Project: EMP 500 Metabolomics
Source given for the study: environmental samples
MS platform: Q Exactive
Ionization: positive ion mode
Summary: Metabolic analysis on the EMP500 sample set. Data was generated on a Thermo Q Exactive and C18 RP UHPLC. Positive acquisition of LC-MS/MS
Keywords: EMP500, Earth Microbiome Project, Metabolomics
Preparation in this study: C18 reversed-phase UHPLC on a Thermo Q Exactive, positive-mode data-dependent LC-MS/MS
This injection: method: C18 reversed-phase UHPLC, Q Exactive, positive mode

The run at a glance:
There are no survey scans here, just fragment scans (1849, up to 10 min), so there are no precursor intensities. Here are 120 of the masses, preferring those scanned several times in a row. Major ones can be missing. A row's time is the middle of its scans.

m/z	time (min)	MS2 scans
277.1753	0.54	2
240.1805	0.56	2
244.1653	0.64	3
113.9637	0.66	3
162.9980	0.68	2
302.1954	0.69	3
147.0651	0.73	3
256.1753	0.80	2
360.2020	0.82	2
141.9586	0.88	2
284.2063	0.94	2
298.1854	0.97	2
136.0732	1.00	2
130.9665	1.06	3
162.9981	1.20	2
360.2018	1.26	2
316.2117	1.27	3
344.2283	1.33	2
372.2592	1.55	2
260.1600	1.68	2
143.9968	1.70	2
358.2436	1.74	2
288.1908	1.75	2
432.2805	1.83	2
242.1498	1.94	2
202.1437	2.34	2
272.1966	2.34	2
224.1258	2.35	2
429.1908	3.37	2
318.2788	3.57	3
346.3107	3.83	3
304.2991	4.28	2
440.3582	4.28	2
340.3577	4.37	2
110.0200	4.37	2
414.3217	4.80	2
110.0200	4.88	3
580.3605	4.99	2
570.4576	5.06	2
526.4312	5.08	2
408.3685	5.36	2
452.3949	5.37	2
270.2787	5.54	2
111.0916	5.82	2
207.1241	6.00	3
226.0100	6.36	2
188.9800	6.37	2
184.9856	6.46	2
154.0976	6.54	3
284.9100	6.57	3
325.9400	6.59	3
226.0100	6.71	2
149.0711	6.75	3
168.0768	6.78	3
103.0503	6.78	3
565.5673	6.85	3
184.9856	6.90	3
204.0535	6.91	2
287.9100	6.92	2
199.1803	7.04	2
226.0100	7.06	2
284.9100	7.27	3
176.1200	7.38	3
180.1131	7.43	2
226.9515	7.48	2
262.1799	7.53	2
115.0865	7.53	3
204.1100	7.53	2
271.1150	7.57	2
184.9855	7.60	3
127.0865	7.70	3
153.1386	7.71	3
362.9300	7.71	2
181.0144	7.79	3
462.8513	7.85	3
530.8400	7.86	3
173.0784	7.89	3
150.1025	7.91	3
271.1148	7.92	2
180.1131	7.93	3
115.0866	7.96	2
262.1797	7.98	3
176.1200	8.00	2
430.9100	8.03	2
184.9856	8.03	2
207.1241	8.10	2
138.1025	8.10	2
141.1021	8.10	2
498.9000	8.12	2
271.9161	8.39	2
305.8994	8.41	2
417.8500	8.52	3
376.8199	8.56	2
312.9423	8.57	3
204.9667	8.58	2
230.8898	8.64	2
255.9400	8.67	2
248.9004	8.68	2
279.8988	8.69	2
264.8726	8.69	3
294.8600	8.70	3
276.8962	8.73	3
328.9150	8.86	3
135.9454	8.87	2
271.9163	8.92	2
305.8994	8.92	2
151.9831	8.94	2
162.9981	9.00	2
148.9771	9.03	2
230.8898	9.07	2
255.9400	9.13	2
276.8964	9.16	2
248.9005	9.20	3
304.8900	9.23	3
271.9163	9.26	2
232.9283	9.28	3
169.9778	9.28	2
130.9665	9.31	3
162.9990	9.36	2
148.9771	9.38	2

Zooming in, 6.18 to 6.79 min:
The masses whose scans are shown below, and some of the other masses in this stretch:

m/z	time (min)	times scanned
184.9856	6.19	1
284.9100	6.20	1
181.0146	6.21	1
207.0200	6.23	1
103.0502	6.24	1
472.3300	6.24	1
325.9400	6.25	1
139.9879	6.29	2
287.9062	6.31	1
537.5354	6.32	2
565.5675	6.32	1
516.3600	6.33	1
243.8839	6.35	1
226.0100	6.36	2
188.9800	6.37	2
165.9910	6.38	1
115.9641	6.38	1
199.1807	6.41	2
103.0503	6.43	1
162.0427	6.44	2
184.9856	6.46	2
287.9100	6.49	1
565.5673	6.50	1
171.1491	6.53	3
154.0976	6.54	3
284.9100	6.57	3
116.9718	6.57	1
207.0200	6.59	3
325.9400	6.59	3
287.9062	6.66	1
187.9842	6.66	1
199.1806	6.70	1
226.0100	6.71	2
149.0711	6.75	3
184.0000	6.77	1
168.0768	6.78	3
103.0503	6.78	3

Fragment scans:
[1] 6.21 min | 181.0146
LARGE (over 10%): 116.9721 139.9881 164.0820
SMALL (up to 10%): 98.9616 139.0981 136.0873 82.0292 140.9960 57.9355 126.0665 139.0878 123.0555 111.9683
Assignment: Likely inorganic or metal-containing ion. This scan alone may not settle the call.

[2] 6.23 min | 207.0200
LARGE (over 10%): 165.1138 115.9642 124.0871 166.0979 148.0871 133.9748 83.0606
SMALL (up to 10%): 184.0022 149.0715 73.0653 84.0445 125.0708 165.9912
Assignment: No annotation.

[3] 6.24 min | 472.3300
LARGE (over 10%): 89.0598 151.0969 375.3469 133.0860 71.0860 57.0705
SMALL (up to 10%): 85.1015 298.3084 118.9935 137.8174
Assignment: Tentatively 2-[2-(2-hexadecoxyethoxy)ethoxy]ethyl hydrogen sulfate, CCCCCCCCCCCCCCCCOCCOCCOCCOS(=O)(=O)O or a related isomer (C22H46O7S, [M+NH4]+). Likely class: Organic sulfuric acids and derivatives.
Assigned peaks: 57.0705 = C4H9+; 71.0860 = C5H11+; 85.1015 = C6H13+; 89.0598 = C4H9O2+; 133.0860 = C6H13O3+; 151.0969 = C6H15O4+; 375.3469 = C22H47O4+ (H3NO3S lost)

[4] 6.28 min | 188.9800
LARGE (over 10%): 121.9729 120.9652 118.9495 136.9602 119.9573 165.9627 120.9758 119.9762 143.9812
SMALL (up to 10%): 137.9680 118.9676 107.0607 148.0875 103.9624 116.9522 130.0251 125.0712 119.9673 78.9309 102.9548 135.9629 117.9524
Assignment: Likely inorganic or metal-containing ion.

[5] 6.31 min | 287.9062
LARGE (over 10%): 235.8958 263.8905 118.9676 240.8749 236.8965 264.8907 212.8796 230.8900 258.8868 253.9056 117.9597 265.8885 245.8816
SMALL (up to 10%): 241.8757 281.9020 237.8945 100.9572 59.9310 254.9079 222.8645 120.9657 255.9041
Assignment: Likely inorganic or metal-containing ion.

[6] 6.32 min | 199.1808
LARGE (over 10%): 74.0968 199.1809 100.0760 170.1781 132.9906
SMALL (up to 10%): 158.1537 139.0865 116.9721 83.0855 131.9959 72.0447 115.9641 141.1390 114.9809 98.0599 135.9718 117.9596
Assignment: Likely formula C11H22N2O ([M+H]+, ion C11H23N2O+).
Structure candidates for C11H22N2O [M+H]+, most likely first: 3-cyclohexyl-1,1-diethylurea, CCN(CC)C(=O)NC1CCCCC1 (36%); not listed (64%)
Assigned peaks: 72.0447 = C3H6NO+; 74.0968 = C4H12N+; 83.0855 = C6H11+; 100.0760 = C5H10NO+ (C6H13N lost); 141.1390 = C8H17N2+ (C3H6O lost); 158.1537 = C9H20NO+ (C2H3N lost); 199.1809 = C11H23N2O+ precursor

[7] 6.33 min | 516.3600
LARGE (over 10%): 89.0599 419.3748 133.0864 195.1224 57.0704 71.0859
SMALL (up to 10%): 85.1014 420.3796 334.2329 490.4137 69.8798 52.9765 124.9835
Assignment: Tentatively CCCCCCCCCCCCCCCCOCCOCCOCCOCCOS(=O)(=O)O or a related isomer (C24H50O8S, [M+NH4]+). Likely class: Organic sulfuric acids and derivatives.
Assigned peaks: 57.0704 = C4H9+; 71.0859 = C5H11+; 85.1014 = C6H13+; 89.0599 = C4H9O2+; 133.0864 = C6H13O3+; 195.1224 = C8H19O5+; 419.3748 = C24H51O5+ (H3NO3S lost)

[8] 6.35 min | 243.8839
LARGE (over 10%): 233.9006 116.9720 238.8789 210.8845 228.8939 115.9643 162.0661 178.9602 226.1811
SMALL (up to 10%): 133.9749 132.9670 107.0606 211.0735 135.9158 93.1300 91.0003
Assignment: Likely inorganic or metal-containing ion.

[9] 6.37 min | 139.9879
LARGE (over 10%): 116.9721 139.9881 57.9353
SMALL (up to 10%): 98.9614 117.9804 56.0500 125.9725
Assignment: Likely inorganic or metal-containing ion.

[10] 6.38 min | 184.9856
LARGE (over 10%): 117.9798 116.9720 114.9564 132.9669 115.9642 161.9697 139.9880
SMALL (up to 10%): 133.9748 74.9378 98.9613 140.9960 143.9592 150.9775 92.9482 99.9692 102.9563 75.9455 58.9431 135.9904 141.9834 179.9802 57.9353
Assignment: Likely inorganic or metal-containing ion.

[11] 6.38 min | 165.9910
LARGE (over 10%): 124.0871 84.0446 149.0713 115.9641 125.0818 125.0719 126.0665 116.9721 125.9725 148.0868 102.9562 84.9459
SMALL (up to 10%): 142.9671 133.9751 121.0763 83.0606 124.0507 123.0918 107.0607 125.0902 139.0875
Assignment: No confident match or formula.

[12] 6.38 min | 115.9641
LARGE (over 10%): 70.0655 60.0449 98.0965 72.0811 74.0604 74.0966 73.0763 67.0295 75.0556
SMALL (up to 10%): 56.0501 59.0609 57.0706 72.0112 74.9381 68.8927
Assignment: No confident match or formula.

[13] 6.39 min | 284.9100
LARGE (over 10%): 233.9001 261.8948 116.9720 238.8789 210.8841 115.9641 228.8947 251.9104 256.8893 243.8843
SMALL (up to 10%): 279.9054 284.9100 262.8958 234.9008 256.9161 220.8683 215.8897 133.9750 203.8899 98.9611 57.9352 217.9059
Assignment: Likely inorganic or metal-containing ion.

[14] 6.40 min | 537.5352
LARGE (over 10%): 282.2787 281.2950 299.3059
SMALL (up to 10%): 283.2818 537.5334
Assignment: Tentatively N-[2-(hexadecanoylamino)ethyl]hexadecanamide, CCCCCCCCCCCCCCCC(=O)NCCNC(=O)CCCCCCCCCCCCCCC or a related isomer (C34H68N2O2, [M+H]+). Likely class: Fatty Acyls.
Assigned peaks: 281.2950 = C18H37N2+; 282.2787 = C18H36NO+; 299.3059 = C18H39N2O+; 537.5334 = C34H69N2O2+ precursor

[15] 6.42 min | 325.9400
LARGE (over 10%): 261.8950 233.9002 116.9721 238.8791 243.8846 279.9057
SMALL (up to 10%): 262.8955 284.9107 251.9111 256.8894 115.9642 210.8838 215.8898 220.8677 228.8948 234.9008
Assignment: Likely inorganic or metal-containing ion.

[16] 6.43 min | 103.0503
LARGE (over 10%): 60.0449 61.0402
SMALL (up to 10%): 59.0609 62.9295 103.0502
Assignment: [M+H]+ of C3H6N2O2, probably Acetylurea, CC(=O)NC(N)=O.
Structure candidates for C3H6N2O2 [M+H]+, most likely first: Acetylurea, CC(=O)NC(N)=O (80%); not listed (20%)
Assigned peaks: 60.0449 = C2H6NO+ (HNCO lost); 103.0502 = C3H7N2O2+ precursor

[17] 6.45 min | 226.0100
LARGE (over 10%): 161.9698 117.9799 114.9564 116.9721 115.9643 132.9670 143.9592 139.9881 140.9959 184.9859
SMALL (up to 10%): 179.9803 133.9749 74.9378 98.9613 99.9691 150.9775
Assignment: Likely inorganic or metal-containing ion.

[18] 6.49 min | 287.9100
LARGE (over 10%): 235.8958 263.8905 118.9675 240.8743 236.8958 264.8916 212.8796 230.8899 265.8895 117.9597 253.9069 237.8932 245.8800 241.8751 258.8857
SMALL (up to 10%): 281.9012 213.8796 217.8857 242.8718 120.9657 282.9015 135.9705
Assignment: Likely inorganic or metal-containing ion.

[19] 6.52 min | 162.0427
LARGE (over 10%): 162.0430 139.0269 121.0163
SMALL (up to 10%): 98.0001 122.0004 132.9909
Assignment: Reads as calcium adduct ion (CaC2H10N4O2+).

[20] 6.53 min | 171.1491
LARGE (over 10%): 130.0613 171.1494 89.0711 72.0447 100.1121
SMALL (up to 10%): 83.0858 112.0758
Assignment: Likely formula C9H18N2O ([M+H]+, ion C9H19N2O+).

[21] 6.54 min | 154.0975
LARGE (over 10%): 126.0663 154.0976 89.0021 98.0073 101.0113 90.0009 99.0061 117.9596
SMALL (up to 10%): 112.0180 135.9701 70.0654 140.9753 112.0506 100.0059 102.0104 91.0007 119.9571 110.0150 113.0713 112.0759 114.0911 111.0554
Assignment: Likely formula C7H11N3O ([M+H]+, ion C7H12N3O+).

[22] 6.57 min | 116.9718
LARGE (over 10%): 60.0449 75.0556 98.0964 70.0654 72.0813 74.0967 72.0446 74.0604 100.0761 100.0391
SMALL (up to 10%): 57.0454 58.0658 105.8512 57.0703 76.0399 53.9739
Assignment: No annotation.

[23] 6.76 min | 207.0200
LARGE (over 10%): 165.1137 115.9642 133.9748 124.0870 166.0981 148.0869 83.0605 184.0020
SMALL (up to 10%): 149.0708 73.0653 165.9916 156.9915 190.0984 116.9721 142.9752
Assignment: Unknown.

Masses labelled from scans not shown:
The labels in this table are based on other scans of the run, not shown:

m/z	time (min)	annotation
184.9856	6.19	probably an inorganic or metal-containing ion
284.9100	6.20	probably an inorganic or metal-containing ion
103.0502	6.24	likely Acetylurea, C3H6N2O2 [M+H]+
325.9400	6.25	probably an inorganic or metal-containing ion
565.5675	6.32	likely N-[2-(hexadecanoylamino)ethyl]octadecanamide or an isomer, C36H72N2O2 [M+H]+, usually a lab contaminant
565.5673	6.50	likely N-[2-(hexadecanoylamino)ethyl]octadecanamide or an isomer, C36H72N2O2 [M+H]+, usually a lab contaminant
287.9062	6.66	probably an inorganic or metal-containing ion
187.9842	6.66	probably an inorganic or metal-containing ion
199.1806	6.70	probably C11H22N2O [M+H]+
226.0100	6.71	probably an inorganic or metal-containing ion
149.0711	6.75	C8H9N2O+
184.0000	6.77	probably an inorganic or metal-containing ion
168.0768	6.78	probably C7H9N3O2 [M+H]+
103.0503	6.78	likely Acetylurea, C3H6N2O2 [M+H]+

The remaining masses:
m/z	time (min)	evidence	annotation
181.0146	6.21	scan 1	probably an inorganic or metal-containing ion
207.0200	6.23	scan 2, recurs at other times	unknown (perhaps background, or a peak's tail)
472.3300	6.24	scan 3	tentatively 2-[2-(2-hexadecoxyethoxy)ethoxy]ethyl hydrogen sulfate or an isomer, C22H46O7S [M+NH4]+, usually a lab contaminant
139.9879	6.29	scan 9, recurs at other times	probably an inorganic or metal-containing ion (perhaps background, or a peak's tail)
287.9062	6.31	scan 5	probably an inorganic or metal-containing ion
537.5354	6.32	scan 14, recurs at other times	tentatively N-[2-(hexadecanoylamino)ethyl]hexadecanamide or an isomer, C34H68N2O2 [M+H]+, usually a lab contaminant (perhaps background, or a peak's tail)
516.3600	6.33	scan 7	tentatively CCCCCCCCCCCCCCCCOCCOCCOCCOCCOS(=O)(=O)O or an isomer, C24H50O8S [M+NH4]+, usually a lab contaminant
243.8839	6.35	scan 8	probably an inorganic or metal-containing ion
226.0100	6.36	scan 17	probably an inorganic or metal-containing ion
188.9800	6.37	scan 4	probably an inorganic or metal-containing ion
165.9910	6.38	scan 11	unknown
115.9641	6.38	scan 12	unknown
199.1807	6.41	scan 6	probably C11H22N2O [M+H]+
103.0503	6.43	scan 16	likely Acetylurea, C3H6N2O2 [M+H]+
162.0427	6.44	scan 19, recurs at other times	probably a calcium adduct ion (perhaps background, or a peak's tail)
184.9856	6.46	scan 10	probably an inorganic or metal-containing ion
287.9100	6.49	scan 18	probably an inorganic or metal-containing ion
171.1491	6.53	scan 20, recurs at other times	probably C9H18N2O [M+H]+ (perhaps background, or a peak's tail)
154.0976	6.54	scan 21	probably C7H11N3O [M+H]+
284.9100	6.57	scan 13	probably an inorganic or metal-containing ion
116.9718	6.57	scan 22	unknown
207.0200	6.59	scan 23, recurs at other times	unknown (perhaps background, or a peak's tail)
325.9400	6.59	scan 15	probably an inorganic or metal-containing ion